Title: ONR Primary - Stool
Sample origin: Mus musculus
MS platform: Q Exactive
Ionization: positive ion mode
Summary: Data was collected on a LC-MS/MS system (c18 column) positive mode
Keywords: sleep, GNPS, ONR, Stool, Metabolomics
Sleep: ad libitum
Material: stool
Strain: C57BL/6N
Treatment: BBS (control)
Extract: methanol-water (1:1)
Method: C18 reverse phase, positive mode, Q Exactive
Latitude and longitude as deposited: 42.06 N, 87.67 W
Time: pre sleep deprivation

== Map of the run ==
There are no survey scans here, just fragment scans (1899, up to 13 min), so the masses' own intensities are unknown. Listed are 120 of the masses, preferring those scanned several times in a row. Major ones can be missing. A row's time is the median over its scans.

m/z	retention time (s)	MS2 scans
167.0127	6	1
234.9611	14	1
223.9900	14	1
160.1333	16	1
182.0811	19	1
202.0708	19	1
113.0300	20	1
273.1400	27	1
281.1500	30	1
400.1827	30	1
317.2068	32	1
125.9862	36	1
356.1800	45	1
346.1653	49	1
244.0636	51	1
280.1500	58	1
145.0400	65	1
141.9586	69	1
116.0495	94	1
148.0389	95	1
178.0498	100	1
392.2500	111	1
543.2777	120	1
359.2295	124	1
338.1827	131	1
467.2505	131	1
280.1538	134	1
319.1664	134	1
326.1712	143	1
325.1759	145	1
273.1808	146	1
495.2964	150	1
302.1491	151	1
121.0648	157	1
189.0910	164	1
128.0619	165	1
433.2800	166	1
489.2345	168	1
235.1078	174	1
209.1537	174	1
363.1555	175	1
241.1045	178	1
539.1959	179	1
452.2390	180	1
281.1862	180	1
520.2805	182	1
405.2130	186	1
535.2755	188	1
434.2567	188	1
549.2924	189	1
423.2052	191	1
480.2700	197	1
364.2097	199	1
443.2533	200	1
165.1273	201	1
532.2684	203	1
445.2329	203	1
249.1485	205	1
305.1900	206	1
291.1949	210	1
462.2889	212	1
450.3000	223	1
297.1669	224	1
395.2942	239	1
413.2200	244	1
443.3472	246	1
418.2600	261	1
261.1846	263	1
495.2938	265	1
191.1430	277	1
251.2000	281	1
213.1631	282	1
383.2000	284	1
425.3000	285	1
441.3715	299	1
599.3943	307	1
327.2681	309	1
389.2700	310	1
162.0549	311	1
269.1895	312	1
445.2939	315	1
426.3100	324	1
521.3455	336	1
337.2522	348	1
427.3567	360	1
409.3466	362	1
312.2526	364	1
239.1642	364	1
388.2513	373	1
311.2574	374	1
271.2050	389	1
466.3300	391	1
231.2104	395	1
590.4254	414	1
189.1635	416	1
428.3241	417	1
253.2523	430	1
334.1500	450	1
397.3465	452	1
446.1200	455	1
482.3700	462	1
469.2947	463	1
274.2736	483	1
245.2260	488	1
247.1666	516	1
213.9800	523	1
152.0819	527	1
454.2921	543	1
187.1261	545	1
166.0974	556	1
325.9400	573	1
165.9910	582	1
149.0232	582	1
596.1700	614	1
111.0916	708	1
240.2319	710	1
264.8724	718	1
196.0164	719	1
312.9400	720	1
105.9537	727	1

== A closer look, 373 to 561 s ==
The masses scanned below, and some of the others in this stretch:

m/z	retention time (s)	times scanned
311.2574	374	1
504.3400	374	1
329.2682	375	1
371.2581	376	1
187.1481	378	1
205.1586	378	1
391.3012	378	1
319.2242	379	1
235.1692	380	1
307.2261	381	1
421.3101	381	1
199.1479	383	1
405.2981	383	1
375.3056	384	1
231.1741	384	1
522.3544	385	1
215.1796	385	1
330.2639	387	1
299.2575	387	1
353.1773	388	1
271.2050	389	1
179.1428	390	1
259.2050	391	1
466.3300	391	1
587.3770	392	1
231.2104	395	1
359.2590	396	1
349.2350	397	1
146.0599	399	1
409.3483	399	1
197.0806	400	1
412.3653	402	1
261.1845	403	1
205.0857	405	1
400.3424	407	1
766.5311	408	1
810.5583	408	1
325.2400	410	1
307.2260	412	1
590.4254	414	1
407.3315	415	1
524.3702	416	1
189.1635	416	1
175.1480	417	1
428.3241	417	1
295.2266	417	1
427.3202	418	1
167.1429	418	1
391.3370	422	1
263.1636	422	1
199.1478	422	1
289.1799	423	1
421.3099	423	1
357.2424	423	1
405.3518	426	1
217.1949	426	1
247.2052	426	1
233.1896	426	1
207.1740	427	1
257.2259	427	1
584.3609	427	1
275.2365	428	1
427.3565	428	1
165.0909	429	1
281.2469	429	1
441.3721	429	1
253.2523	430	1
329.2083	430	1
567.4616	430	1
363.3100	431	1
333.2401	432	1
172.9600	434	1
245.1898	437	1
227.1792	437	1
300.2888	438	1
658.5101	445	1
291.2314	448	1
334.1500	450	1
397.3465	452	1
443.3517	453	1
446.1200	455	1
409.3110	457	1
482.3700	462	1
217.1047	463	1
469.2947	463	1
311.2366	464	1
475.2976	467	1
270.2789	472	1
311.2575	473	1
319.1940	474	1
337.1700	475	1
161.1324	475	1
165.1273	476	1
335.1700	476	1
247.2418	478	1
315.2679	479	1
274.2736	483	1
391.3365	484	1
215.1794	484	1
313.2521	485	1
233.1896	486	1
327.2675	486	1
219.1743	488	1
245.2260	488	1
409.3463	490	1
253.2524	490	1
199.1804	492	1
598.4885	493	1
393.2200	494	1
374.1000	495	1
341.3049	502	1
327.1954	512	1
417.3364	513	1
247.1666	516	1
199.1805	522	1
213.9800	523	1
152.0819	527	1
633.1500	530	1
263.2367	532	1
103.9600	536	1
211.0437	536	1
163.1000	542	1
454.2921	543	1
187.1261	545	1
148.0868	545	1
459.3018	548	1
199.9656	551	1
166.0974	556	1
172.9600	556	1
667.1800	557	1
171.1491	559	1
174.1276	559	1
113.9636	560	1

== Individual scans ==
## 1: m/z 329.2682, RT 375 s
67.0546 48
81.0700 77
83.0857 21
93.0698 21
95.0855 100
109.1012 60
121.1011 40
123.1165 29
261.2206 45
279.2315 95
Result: Likely formula C19H36O4 ([M+H]+, ion C19H37O4+).
Peak formulas, by exact mass:
67.0546 C5H7+
81.0700 C6H9+
83.0857 C6H11+
93.0698 C7H9+
95.0855 C7H11+
109.1012 C8H13+
121.1011 C9H13+
123.1165 C9H15+
261.2206 C18H29O+
279.2315 C18H31O2+

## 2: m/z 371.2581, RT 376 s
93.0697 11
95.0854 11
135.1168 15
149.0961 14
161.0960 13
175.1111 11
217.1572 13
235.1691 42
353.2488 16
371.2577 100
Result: [M+H]+ of C24H34O3, probably 3-oxochola-4,6-dien-24-oate, CC(CCC(=O)O)C1CCC2C3C=CC4=CC(=O)CCC4(C)C3CCC12C. Class: Steroids and steroid derivatives.
Chance of each structure for C24H34O3 [M+H]+:
3-oxochola-4,6-dien-24-oate, CC(CCC(=O)O)C1CCC2C3C=CC4=CC(=O)CCC4(C)C3CCC12C: 0.87
something else: 0.13
Peak formulas, by exact mass:
93.0697 C7H9+
95.0854 C7H11+
135.1168 C10H15+
149.0961 C10H13O+
161.0960 C11H13O+
175.1111 C12H15O+
235.1691 C15H23O2+
353.2488 C24H33O2+ (H2O lost)
371.2577 C24H35O3+ precursor

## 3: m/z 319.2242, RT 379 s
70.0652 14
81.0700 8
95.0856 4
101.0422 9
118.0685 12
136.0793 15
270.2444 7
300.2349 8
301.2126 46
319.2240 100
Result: By mass alone: 95.0856 C7H11+, 81.0700 C6H9+, 70.0652 C4H8N+.

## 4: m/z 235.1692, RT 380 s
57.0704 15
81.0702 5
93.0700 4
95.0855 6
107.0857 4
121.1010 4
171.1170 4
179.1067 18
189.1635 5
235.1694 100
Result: The ion is C15H23O2+.
Peak formulas, by exact mass:
57.0704 C4H9+
81.0702 C6H9+
93.0700 C7H9+
95.0855 C7H11+
107.0857 C8H11+
121.1010 C9H13+
171.1170 C13H15+
179.1067 C11H15O2+ (C4H8 lost)
189.1635 C14H21+ (CH2O2 lost)
235.1694 C15H23O2+ precursor

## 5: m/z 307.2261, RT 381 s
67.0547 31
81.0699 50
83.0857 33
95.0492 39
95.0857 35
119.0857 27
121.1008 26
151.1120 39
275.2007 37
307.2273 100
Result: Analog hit: FA 18:3;O2 | [M+H-H2O]+ | delta +14.0157 | +CH2. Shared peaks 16, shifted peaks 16. Ion formula C19H31O3+. Probably one more CH2 (methylated form or homolog); the site is not known. The link is tentative.
Peak formulas, by exact mass:
67.0547 C5H7+
81.0699 C6H9+
83.0857 C6H11+
95.0492 C6H7O+
95.0857 C7H11+
119.0857 C9H11+
121.1008 C9H13+
151.1120 C10H15O+
275.2007 C18H27O2+ (CH4O lost)
307.2273 C19H31O3+ precursor

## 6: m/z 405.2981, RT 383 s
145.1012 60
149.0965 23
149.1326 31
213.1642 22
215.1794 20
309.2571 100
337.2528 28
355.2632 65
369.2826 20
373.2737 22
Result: Level 2: methyl (3alpha)-3-hydroxy-12-oxocholan-24-oate | C25H40O4 | [M+H]+ | C1C(O)CCC2(C)C1CCC1C2CC(=O)C2(C)C(C(C)CCC(=O)OC)CCC12. Belongs to Lipids and lipid-like molecules > Steroids and steroid derivatives.
Peak formulas, by exact mass:
145.1012 C11H13+
149.1326 C11H17+
213.1642 C16H21+
215.1794 C16H23+
309.2571 C23H33+
337.2528 C24H33O+
355.2632 C24H35O2+
373.2737 C24H37O3+ (CH4O lost)

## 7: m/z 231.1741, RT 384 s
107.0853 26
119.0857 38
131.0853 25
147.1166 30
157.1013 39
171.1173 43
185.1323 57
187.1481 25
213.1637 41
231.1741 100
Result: The ion is C16H23O+.
Peak formulas, by exact mass:
107.0853 C8H11+
119.0857 C9H11+
131.0853 C10H11+
147.1166 C11H15+ (C5H8O lost)
157.1013 C12H13+ (C4H10O lost)
171.1173 C13H15+ (C3H8O lost)
185.1323 C14H17+ (C2H6O lost)
187.1481 C14H19+ (C2H4O lost)
213.1637 C16H21+ (H2O lost)
231.1741 C16H23O+ precursor

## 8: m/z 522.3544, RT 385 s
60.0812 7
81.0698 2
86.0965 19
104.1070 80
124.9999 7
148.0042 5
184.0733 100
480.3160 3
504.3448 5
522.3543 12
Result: Lipid: LPC 18:1 (C26H52NO7P, [M+H]+). The chain is known only by its carbons and double bonds.
Peak formulas, by exact mass:
60.0812 C3H10N+
86.0965 C5H12N+
104.1070 C5H14NO+
124.9999 C2H6O4P+
184.0733 C5H15NO4P+
504.3448 C26H51NO6P+ (H2O lost)
522.3543 C26H53NO7P+ precursor

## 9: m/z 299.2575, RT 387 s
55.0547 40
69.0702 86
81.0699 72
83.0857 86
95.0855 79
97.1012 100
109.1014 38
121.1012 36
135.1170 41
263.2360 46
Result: The ion is C18H35O3+.
Peak formulas, by exact mass:
55.0547 C4H7+
69.0702 C5H9+
81.0699 C6H9+
83.0857 C6H11+
95.0855 C7H11+
97.1012 C7H13+
109.1014 C8H13+
121.1012 C9H13+
135.1170 C10H15+
263.2360 C18H31O+ (2 H2O lost)

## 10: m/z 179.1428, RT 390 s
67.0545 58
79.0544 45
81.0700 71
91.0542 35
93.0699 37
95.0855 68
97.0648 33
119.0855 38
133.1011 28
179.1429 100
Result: The ion is C12H19O+.
Peak formulas, by exact mass:
67.0545 C5H7+
79.0544 C6H7+
81.0700 C6H9+ (C6H10O lost)
91.0542 C7H7+ (C5H12O lost)
93.0699 C7H9+ (C5H10O lost)
95.0855 C7H11+ (C5H8O lost)
97.0648 C6H9O+ (C6H10 lost)
119.0855 C9H11+ (C3H8O lost)
133.1011 C10H13+ (C2H6O lost)
179.1429 C12H19O+ precursor

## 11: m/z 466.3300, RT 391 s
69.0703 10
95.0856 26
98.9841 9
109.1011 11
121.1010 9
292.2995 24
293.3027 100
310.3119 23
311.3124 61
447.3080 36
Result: By mass alone: 121.1010 C9H13+, 109.1011 C8H13+, 95.0856 C7H11+, 69.0703 C5H9+.

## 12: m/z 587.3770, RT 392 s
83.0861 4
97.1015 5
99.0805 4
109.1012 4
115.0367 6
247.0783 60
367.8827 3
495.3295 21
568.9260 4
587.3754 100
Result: By mass alone: 109.1012 C8H13+, 99.0805 C6H11O+, 97.1015 C7H13+, 83.0861 C6H11+.

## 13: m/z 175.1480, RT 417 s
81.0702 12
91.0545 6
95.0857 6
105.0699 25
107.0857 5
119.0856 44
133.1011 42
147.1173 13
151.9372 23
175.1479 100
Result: The ion is C13H19+. Possibly formed in the source.
Peak formulas, by exact mass:
81.0702 C6H9+ (C7H10 lost)
91.0545 C7H7+ (C6H12 lost)
95.0857 C7H11+ (C6H8 lost)
105.0699 C8H9+ (C5H10 lost)
107.0857 C8H11+ (C5H8 lost)
119.0856 C9H11+ (C4H8 lost)
133.1011 C10H13+ (C3H6 lost)
147.1173 C11H15+ (C2H4 lost)
175.1479 C13H19+ precursor

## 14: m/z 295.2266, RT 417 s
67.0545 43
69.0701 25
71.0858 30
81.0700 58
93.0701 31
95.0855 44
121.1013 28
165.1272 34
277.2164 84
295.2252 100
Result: The ion is C18H31O3+.
Peak formulas, by exact mass:
67.0545 C5H7+
69.0701 C5H9+
71.0858 C5H11+
81.0700 C6H9+
93.0701 C7H9+
95.0855 C7H11+
121.1013 C9H13+
165.1272 C11H17O+
277.2164 C18H29O2+ (H2O lost)
295.2252 C18H31O3+ precursor

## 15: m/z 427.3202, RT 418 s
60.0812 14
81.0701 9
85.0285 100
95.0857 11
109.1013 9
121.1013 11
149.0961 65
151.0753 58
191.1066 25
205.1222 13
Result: The ion is C28H43O3+. Class: Prenol lipids.
Peak formulas, by exact mass:
81.0701 C6H9+
85.0285 C4H5O2+
95.0857 C7H11+
109.1013 C8H13+
121.1013 C9H13+
149.0961 C10H13O+
151.0753 C9H11O2+
191.1066 C12H15O2+
205.1222 C13H17O2+

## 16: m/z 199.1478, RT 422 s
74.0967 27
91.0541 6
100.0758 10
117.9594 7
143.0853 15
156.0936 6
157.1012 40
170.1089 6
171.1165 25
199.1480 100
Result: The ion is C15H19+.
Peak formulas, by exact mass:
91.0541 C7H7+
143.0853 C11H11+ (C4H8 lost)
156.0936 C12H12+•
157.1012 C12H13+ (C3H6 lost)
170.1089 C13H14+•
171.1165 C13H15+ (C2H4 lost)
199.1480 C15H19+ precursor

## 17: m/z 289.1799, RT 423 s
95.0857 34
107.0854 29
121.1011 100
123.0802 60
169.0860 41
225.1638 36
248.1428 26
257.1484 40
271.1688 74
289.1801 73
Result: Tentative composition C18H25O3+.
Peak formulas, by exact mass:
95.0857 C7H11+
107.0854 C8H11+
121.1011 C9H13+
123.0802 C8H11O+
169.0860 C9H13O3+
225.1638 C17H21+ (CH2O2 + H2O lost)
271.1688 C18H23O2+ (H2O lost)
289.1801 C18H25O3+ precursor

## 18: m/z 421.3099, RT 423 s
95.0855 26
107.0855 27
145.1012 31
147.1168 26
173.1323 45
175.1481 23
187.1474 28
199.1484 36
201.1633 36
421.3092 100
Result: The ion is C29H41O2+.
Peak formulas, by exact mass:
95.0855 C7H11+
107.0855 C8H11+
145.1012 C11H13+
147.1168 C11H15+
173.1323 C13H17+
175.1481 C13H19+
187.1474 C14H19+
199.1484 C15H19+
201.1633 C15H21+
421.3092 C29H41O2+ precursor

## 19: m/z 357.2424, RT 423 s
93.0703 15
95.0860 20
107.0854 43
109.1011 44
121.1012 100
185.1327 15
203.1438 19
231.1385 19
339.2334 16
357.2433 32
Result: The ion is C23H33O3+.
Peak formulas, by exact mass:
93.0703 C7H9+
95.0860 C7H11+
107.0854 C8H11+
109.1011 C8H13+
121.1012 C9H13+
185.1327 C14H17+
203.1438 C14H19O+
231.1385 C15H19O2+
357.2433 C23H33O3+ precursor

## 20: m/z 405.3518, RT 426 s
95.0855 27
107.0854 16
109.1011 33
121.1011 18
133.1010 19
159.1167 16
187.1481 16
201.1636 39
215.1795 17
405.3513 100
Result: The ion is C30H45+.
Peak formulas, by exact mass:
95.0855 C7H11+
107.0854 C8H11+
109.1011 C8H13+
121.1011 C9H13+
133.1010 C10H13+
159.1167 C12H15+
187.1481 C14H19+
201.1636 C15H21+
215.1795 C16H23+
405.3513 C30H45+ precursor

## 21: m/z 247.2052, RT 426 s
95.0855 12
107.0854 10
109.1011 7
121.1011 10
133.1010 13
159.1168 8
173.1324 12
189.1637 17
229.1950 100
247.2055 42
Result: The ion is C17H27O+.
Peak formulas, by exact mass:
95.0855 C7H11+
107.0854 C8H11+
109.1011 C8H13+
121.1011 C9H13+
133.1010 C10H13+
159.1168 C12H15+ (C5H12O lost)
173.1324 C13H17+ (C4H10O lost)
189.1637 C14H21+ (C3H6O lost)
229.1950 C17H25+ (H2O lost)
247.2055 C17H27O+ precursor

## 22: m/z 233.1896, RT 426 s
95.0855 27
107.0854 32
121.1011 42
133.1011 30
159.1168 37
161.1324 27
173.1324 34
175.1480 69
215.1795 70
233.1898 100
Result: The ion is C16H25O+.
Peak formulas, by exact mass:
95.0855 C7H11+
107.0854 C8H11+
121.1011 C9H13+
133.1011 C10H13+
159.1168 C12H15+ (C4H10O lost)
161.1324 C12H17+ (C4H8O lost)
173.1324 C13H17+ (C3H8O lost)
175.1480 C13H19+ (C3H6O lost)
215.1795 C16H23+ (H2O lost)
233.1898 C16H25O+ precursor

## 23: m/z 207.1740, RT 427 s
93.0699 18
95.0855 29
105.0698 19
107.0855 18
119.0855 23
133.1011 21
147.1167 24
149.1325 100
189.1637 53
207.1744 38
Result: The ion is C14H23O+.
Chance of each structure for C14H22O [M+H]+:
alpha-Irone, CC(=O)C=CC1C(C)=CCC(C)C1(C)C: 0.10
something else: 0.90
Peak formulas, by exact mass:
93.0699 C7H9+
95.0855 C7H11+
105.0698 C8H9+
107.0855 C8H11+
119.0855 C9H11+ (C5H12O lost)
133.1011 C10H13+ (C4H10O lost)
147.1167 C11H15+ (C3H8O lost)
149.1325 C11H17+ (C3H6O lost)
189.1637 C14H21+ (H2O lost)
207.1744 C14H23O+ precursor

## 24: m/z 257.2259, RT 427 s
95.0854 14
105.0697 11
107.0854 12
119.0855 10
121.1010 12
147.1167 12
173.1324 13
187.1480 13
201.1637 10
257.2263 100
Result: The ion is C19H29+.
Peak formulas, by exact mass:
95.0854 C7H11+
105.0697 C8H9+
107.0854 C8H11+
119.0855 C9H11+
121.1010 C9H13+
147.1167 C11H15+
173.1324 C13H17+ (C6H12 lost)
187.1480 C14H19+ (C5H10 lost)
201.1637 C15H21+ (C4H8 lost)
257.2263 C19H29+ precursor

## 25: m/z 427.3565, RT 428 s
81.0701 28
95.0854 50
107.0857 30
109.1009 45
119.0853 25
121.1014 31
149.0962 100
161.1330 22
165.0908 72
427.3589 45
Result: The ion is C29H47O2+.
Peak formulas, by exact mass:
81.0701 C6H9+
95.0854 C7H11+
107.0857 C8H11+
109.1009 C8H13+
119.0853 C9H11+
121.1014 C9H13+
149.0962 C10H13O+
161.1330 C12H17+
165.0908 C10H13O2+
427.3589 C29H47O2+ precursor

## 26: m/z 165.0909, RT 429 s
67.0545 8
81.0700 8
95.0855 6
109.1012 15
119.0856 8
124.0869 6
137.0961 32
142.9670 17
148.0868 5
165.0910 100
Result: The ion is C10H13O2+.
Chance of each structure for C10H12O2 [M+H]+:
Duroquinone, CC1=C(C)C(=O)C(C)=C(C)C1=O: 0.36
CC1=C2CCC(C)C=C2OC1=O: 0.04
something else: 0.60
Peak formulas, by exact mass:
67.0545 C5H7+ (C5H6O2 lost)
81.0700 C6H9+ (C4H4O2 lost)
95.0855 C7H11+ (C3H2O2 lost)
109.1012 C8H13+ (C2O2 lost)
119.0856 C9H11+ (CH2O2 lost)
137.0961 C9H13O+ (CO lost)
165.0910 C10H13O2+ precursor

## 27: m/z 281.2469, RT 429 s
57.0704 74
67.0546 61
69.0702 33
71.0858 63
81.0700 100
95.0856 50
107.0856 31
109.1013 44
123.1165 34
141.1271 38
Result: The ion is C18H33O2+. Class: Fatty Acyls.
Peak formulas, by exact mass:
57.0704 C4H9+
67.0546 C5H7+
69.0702 C5H9+
71.0858 C5H11+
81.0700 C6H9+
95.0856 C7H11+
107.0856 C8H11+
109.1013 C8H13+
123.1165 C9H15+
141.1271 C9H17O+

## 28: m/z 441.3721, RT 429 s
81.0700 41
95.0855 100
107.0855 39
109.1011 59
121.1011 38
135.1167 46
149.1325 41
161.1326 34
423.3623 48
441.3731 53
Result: The ion is C30H49O2+. Class: Prenol lipids.
Peak formulas, by exact mass:
81.0700 C6H9+
95.0855 C7H11+
107.0855 C8H11+
109.1011 C8H13+
121.1011 C9H13+
135.1167 C10H15+
149.1325 C11H17+
161.1326 C12H17+
423.3623 C30H47O+ (H2O lost)
441.3731 C30H49O2+ precursor

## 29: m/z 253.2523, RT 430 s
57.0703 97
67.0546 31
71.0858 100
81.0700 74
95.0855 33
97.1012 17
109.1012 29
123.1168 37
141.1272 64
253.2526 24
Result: The ion is C17H33O+. Class: Fatty Acyls.
Peak formulas, by exact mass:
57.0703 C4H9+
67.0546 C5H7+
71.0858 C5H11+
81.0700 C6H9+
95.0855 C7H11+
97.1012 C7H13+
109.1012 C8H13+
123.1168 C9H15+
141.1272 C9H17O+
253.2526 C17H33O+ precursor

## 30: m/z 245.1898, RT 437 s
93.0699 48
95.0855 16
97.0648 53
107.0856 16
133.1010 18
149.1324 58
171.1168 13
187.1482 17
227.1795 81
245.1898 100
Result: The ion is C17H25O+.
Peak formulas, by exact mass:
93.0699 C7H9+
95.0855 C7H11+
97.0648 C6H9O+
107.0856 C8H11+
133.1010 C10H13+
149.1324 C11H17+ (C6H8O lost)
171.1168 C13H15+ (C4H10O lost)
187.1482 C14H19+ (C3H6O lost)
227.1795 C17H23+ (H2O lost)
245.1898 C17H25O+ precursor

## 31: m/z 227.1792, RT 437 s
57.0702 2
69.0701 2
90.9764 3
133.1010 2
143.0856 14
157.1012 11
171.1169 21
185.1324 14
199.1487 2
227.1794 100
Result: The ion is C17H23+.
Peak formulas, by exact mass:
57.0702 C4H9+
69.0701 C5H9+
133.1010 C10H13+ (C7H10 lost)
143.0856 C11H11+ (C6H12 lost)
157.1012 C12H13+ (C5H10 lost)
171.1169 C13H15+ (C4H8 lost)
185.1324 C14H17+ (C3H6 lost)
199.1487 C15H19+ (C2H4 lost)
227.1794 C17H23+ precursor

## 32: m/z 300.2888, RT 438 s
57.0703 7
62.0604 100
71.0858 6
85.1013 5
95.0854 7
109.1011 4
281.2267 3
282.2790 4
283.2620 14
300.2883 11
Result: [M+H]+, C18H37NO2, CCCCCCCCCCCCCCCC(=O)NCCO, Palmitoylethanolamide [level 2] The spectrum does not place double bonds or branches. Class: Carboximidic acids and derivatives.
Peak formulas, by exact mass:
57.0703 C4H9+
62.0604 C2H8NO+
71.0858 C5H11+
85.1013 C6H13+
95.0854 C7H11+
109.1011 C8H13+
282.2790 C18H36NO+ (H2O lost)
283.2620 C18H35O2+ (NH3 lost)
300.2883 C18H38NO2+ precursor

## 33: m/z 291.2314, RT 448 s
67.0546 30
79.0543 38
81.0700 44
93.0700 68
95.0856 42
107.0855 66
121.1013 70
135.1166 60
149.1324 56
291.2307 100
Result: The ion is C19H31O2+. Class: Fatty Acyls.
Peak formulas, by exact mass:
67.0546 C5H7+
79.0543 C6H7+
81.0700 C6H9+
93.0700 C7H9+
95.0856 C7H11+
107.0855 C8H11+
121.1013 C9H13+
135.1166 C10H15+
149.1324 C11H17+
291.2307 C19H31O2+ precursor

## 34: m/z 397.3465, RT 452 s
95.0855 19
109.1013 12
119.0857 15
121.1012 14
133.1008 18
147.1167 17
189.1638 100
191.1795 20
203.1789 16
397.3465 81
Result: The ion is C28H45O+.
Peak formulas, by exact mass:
95.0855 C7H11+
109.1013 C8H13+
119.0857 C9H11+
121.1012 C9H13+
133.1008 C10H13+
147.1167 C11H15+
189.1638 C14H21+
191.1795 C14H23+
203.1789 C15H23+
397.3465 C28H45O+ precursor

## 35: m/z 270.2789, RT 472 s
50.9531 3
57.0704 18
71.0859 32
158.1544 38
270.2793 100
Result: Likely formula C17H35NO ([M+H]+, ion C17H36NO+).
Chance of each structure for C17H35NO [M+H]+:
N,N-bis(2-ethylhexyl)formamide, CCCCC(CC)CN(C=O)CC(CC)CCCC: 0.28
N,N-dioctylformamide, CCCCCCCCN(C=O)CCCCCCCC: 0.06
N-octylnonanamide, CCCCCCCCNC(=O)CCCCCCCC: 0.04
something else: 0.62
Peak formulas, by exact mass:
57.0704 C4H9+
71.0859 C5H11+
158.1544 C9H20NO+
270.2793 C17H36NO+ precursor

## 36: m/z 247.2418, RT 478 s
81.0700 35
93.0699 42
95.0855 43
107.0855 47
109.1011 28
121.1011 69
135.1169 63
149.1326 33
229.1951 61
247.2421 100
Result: The ion is C18H31+.
Peak formulas, by exact mass:
81.0700 C6H9+
93.0699 C7H9+
95.0855 C7H11+
107.0855 C8H11+
109.1011 C8H13+
121.1011 C9H13+
135.1169 C10H15+
149.1326 C11H17+ (C7H14 lost)
247.2421 C18H31+ precursor

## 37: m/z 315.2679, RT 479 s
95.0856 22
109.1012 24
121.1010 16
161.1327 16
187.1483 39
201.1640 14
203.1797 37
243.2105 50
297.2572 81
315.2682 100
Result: The ion is C22H35O+. Class: Steroids and steroid derivatives.
Peak formulas, by exact mass:
95.0856 C7H11+
109.1012 C8H13+
121.1010 C9H13+
161.1327 C12H17+
187.1483 C14H19+
201.1640 C15H21+
203.1797 C15H23+
243.2105 C18H27+ (C4H8O lost)
297.2572 C22H33+ (H2O lost)
315.2682 C22H35O+ precursor

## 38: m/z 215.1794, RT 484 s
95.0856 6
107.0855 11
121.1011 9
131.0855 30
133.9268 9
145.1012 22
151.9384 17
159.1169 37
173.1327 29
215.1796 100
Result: The ion is C16H23+.
Peak formulas, by exact mass:
95.0856 C7H11+
107.0855 C8H11+
121.1011 C9H13+ (C7H10 lost)
131.0855 C10H11+ (C6H12 lost)
145.1012 C11H13+ (C5H10 lost)
159.1169 C12H15+ (C4H8 lost)
173.1327 C13H17+ (C3H6 lost)
215.1796 C16H23+ precursor

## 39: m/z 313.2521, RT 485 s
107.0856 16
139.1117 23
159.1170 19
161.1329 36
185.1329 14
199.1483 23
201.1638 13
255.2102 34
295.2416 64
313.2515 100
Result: The ion is C22H33O+.
Chance of each structure:
CC(C=O)C1CCC2C3=CC=C4CCCCC4(C)C3CCC21C as [M+H]+: 0.11
CC(C=O)C1CCC2C3CC=C4CC(O)CCC4(C)C3CCC12C as [M+H-H2O]+: 0.08
CC(=O)C1CCC2C3=CC=C4CC(C)CCC4(C)C3CCC12C as [M+H]+: 0.04
CC(=O)C1C(C)CC2C3CCC4CC=CCC4(C)C3=CCC21C as [M+H]+: 0.04
something else: 0.73
Peak formulas, by exact mass:
107.0856 C8H11+
139.1117 C9H15O+
159.1170 C12H15+
161.1329 C12H17+
185.1329 C14H17+
199.1483 C15H19+
201.1638 C15H21+
255.2102 C19H27+ (C3H6O lost)
295.2416 C22H31+ (H2O lost)
313.2515 C22H33O+ precursor

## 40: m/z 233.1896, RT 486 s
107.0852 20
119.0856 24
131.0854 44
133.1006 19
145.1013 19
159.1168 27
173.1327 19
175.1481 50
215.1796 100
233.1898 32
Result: The ion is C16H25O+.
Peak formulas, by exact mass:
107.0852 C8H11+
119.0856 C9H11+
131.0854 C10H11+
133.1006 C10H13+
145.1013 C11H13+ (C5H12O lost)
159.1168 C12H15+ (C4H10O lost)
173.1327 C13H17+ (C3H8O lost)
175.1481 C13H19+ (C3H6O lost)
215.1796 C16H23+ (H2O lost)
233.1898 C16H25O+ precursor

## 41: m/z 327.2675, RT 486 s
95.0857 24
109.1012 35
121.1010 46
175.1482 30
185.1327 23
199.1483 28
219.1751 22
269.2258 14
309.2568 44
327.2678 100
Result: The ion is C23H35O+.
Peak formulas, by exact mass:
95.0857 C7H11+
109.1012 C8H13+
121.1010 C9H13+
175.1482 C13H19+
185.1327 C14H17+
199.1483 C15H19+
219.1751 C15H23O+
269.2258 C20H29+ (C3H6O lost)
309.2568 C23H33+ (H2O lost)
327.2678 C23H35O+ precursor

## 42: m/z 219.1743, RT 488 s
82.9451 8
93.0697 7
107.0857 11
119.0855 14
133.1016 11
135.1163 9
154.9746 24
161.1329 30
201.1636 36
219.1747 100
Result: The ion is C15H23O+.
Peak formulas, by exact mass:
93.0697 C7H9+
107.0857 C8H11+
119.0855 C9H11+
133.1016 C10H13+ (C5H10O lost)
135.1163 C10H15+ (C5H8O lost)
161.1329 C12H17+ (C3H6O lost)
201.1636 C15H21+ (H2O lost)
219.1747 C15H23O+ precursor

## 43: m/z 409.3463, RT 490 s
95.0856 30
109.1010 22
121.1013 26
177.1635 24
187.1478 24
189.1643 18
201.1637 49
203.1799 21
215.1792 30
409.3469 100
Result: The ion is C29H45O+.
Peak formulas, by exact mass:
95.0856 C7H11+
109.1010 C8H13+
121.1013 C9H13+
177.1635 C13H21+
187.1478 C14H19+
189.1643 C14H21+
201.1637 C15H21+
203.1799 C15H23+
215.1792 C16H23+
409.3469 C29H45O+ precursor

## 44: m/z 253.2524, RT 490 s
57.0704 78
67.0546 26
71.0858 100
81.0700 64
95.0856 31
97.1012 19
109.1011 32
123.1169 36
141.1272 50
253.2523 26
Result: The ion is C17H33O+. Class: Fatty Acyls.
Peak formulas, by exact mass:
57.0704 C4H9+
67.0546 C5H7+
71.0858 C5H11+
81.0700 C6H9+
95.0856 C7H11+
97.1012 C7H13+
109.1011 C8H13+
123.1169 C9H15+
141.1272 C9H17O+
253.2523 C17H33O+ precursor

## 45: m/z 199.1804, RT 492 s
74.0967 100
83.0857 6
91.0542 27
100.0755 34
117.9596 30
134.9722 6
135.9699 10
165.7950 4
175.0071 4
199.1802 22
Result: Likely formula C11H22N2O ([M+H]+, ion C11H23N2O+). Class: Organic carbonic acids and derivatives.
Chance of each structure for C11H22N2O [M+H]+:
3-cyclohexyl-1,1-diethylurea, CCN(CC)C(=O)NC1CCCCC1: 0.21
something else: 0.79
Peak formulas, by exact mass:
74.0967 C4H12N+
83.0857 C6H11+
91.0542 C7H7+
100.0755 C5H10NO+ (C6H13N lost)
199.1802 C11H23N2O+ precursor

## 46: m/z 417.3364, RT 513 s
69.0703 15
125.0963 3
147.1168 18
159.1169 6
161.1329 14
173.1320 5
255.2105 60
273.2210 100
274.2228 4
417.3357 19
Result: Tigogenin, C27H44O3, [M+H]+, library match (level 2). SMILES C1CC2(OCC1C)OC1CC3C4CCC5CC(O)CCC5(C)C4CCC3(C)C1C2C. Class: Lipids and lipid-like molecules / Prenol lipids.
Peak formulas, by exact mass:
69.0703 C5H9+
125.0963 C8H13O+
147.1168 C11H15+
159.1169 C12H15+
161.1329 C12H17+
173.1320 C13H17+
255.2105 C19H27+
273.2210 C19H29O+
417.3357 C27H45O3+ precursor

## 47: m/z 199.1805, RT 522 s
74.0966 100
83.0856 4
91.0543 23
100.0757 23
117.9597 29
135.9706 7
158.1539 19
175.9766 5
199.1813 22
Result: Likely formula C11H22N2O ([M+H]+, ion C11H23N2O+). Class: Organic carbonic acids and derivatives.
Chance of each structure for C11H22N2O [M+H]+:
3-cyclohexyl-1,1-diethylurea, CCN(CC)C(=O)NC1CCCCC1: 0.21
something else: 0.79
Peak formulas, by exact mass:
74.0966 C4H12N+
91.0543 C7H7+
100.0757 C5H10NO+ (C6H13N lost)
158.1539 C9H20NO+ (C2H3N lost)
199.1813 C11H23N2O+ precursor

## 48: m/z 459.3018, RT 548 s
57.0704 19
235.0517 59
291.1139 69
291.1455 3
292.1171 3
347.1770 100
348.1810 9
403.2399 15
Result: Likely formula C28H43O3P ([M+H]+, ion C28H44O3P+). Class: Benzene and substituted derivatives.
Chance of each structure for C28H43O3P [M+H]+:
bis(2,4-ditert-butylphenyl) hydrogen phosphite, CC(C)(C)c1ccc(OP(O)Oc2ccc(C(C)(C)C)cc2C(C)(C)C)c(C(C)(C)C)c1: 0.49
bis(3,5-ditert-butylphenyl) hydrogen phosphite, CC(C)(C)c1cc(OP(O)Oc2cc(C(C)(C)C)cc(C(C)(C)C)c2)cc(C(C)(C)C)c1: 0.03
bis(3,4-ditert-butylphenyl) hydrogen phosphite, CC(C)(C)c1ccc(OP(O)Oc2ccc(C(C)(C)C)c(C(C)(C)C)c2)cc1C(C)(C)C: 0.03
something else: 0.45
Peak formulas, by exact mass:
57.0704 C4H9+
235.0517 C12H12O3P+
291.1139 C16H20O3P+
347.1770 C20H28O3P+
403.2399 C24H36O3P+ (C4H8 lost)

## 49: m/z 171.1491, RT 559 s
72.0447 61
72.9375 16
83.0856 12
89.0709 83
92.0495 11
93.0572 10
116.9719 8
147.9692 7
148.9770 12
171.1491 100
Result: Likely formula C9H18N2O ([M+H]+, ion C9H19N2O+).
Chance of each structure for C9H18N2O [M+H]+:
3-Cyclohexyl-1,1-dimethylurea, CN(C)C(=O)NC1CCCCC1: 0.30
something else: 0.70
Peak formulas, by exact mass:
72.0447 C3H6NO+ (C6H13N lost)
83.0856 C6H11+ (C3H8N2O lost)
89.0709 C3H9N2O+ (C6H10 lost)
92.0495 C6H6N+
93.0572 C6H7N+•
171.1491 C9H19N2O+ precursor

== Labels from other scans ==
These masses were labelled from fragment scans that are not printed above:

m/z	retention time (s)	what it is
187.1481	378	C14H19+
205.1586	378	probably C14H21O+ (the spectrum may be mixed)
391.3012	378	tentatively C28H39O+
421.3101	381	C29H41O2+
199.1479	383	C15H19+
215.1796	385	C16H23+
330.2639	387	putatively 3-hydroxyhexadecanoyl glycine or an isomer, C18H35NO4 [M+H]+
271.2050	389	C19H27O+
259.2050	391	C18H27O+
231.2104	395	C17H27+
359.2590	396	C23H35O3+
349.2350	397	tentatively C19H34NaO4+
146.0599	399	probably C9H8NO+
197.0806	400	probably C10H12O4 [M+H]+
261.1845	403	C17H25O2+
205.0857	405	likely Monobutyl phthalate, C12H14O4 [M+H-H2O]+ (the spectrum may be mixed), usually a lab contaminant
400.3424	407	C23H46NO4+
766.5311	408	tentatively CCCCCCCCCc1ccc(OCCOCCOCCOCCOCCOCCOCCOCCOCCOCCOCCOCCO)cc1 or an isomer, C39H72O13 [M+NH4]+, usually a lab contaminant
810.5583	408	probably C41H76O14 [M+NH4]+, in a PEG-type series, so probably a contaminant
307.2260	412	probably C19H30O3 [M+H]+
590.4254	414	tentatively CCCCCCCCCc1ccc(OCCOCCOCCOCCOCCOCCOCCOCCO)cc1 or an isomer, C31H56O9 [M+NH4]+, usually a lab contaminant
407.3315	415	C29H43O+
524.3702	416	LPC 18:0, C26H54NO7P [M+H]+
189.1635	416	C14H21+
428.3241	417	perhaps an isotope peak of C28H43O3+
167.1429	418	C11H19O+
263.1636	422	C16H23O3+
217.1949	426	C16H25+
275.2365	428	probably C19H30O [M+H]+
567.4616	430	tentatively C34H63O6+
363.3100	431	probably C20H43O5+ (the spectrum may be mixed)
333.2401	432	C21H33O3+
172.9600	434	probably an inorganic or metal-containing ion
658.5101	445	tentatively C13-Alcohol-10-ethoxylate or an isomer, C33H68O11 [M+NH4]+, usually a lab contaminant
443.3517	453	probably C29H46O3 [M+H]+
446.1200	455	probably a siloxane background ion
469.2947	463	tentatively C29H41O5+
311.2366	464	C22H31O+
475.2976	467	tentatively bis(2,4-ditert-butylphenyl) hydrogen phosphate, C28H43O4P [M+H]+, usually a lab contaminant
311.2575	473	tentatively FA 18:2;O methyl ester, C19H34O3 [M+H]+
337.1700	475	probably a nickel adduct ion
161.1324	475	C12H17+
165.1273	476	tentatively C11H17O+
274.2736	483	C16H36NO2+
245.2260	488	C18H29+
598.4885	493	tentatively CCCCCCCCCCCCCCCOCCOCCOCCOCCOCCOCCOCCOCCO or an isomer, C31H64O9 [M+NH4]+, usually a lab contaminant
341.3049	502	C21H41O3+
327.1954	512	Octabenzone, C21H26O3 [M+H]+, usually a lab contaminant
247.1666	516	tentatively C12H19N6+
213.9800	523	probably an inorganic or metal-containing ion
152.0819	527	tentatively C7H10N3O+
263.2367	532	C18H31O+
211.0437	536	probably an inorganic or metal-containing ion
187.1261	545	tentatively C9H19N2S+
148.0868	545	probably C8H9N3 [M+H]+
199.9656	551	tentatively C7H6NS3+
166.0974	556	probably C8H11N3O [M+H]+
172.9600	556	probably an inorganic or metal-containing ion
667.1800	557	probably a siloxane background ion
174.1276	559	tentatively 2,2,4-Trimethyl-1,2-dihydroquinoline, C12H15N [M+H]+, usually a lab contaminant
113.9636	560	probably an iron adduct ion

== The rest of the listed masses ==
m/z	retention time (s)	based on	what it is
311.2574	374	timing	probably [M+H-H2O]+ of the molecule that gives 329.2682 (C19H36O4)
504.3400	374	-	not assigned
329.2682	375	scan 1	probably C19H36O4 [M+H]+
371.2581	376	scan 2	likely 3-oxochola-4,6-dien-24-oate, C24H34O3 [M+H]+
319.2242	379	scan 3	not assigned
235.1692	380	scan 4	C15H23O2+
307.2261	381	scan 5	C19H31O3+
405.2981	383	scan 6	putatively methyl (3alpha)-3-hydroxy-12-oxocholan-24-oate, C25H40O4 [M+H]+
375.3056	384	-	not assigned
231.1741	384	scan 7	C16H23O+
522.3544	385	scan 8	LPC 18:1, C26H52NO7P [M+H]+
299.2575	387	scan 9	C18H35O3+
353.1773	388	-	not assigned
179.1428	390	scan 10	C12H19O+
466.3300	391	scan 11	not assigned
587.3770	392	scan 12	not assigned
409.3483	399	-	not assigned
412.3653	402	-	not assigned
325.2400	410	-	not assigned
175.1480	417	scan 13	C13H19+
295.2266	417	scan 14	C18H31O3+
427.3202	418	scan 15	C28H43O3+
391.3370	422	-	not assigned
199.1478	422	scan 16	C15H19+
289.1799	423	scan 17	tentatively C18H25O3+
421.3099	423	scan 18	C29H41O2+
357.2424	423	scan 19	C23H33O3+
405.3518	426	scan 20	C30H45+
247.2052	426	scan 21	C17H27O+
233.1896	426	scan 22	C16H25O+
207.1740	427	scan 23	C14H23O+
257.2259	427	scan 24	C19H29+
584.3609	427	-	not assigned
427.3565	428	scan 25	C29H47O2+
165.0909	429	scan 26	C10H13O2+
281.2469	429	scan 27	C18H33O2+
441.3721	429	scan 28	C30H49O2+
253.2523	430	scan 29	C17H33O+
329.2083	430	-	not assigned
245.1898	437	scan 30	C17H25O+
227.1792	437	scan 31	C17H23+
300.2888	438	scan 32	putatively Palmitoylethanolamide or an isomer, C18H37NO2 [M+H]+
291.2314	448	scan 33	C19H31O2+
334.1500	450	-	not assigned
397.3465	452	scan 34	C28H45O+
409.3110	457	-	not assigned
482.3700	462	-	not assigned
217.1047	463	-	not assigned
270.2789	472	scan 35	probably C17H35NO [M+H]+
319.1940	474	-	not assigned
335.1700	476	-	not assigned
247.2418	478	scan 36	C18H31+
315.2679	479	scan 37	C22H35O+
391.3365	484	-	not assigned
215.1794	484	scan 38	C16H23+
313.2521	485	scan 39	C22H33O+
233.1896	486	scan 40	C16H25O+
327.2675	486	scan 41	C23H35O+
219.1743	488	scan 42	C15H23O+
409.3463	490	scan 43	C29H45O+
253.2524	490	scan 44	C17H33O+
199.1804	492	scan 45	probably C11H22N2O [M+H]+
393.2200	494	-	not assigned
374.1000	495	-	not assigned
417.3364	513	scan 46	putatively Tigogenin, C27H44O3 [M+H]+
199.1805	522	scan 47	probably C11H22N2O [M+H]+
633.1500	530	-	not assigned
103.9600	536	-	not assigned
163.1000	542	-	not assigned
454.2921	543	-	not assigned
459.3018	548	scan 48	probably C28H43O3P [M+H]+
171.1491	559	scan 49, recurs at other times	probably C9H18N2O [M+H]+ (perhaps background, or a peak's tail)

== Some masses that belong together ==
- At 375 s, 2 masses probably come from one molecule, C19H36O4: 329.2682 [M+H]+ and 311.2574 [M+H-H2O]+.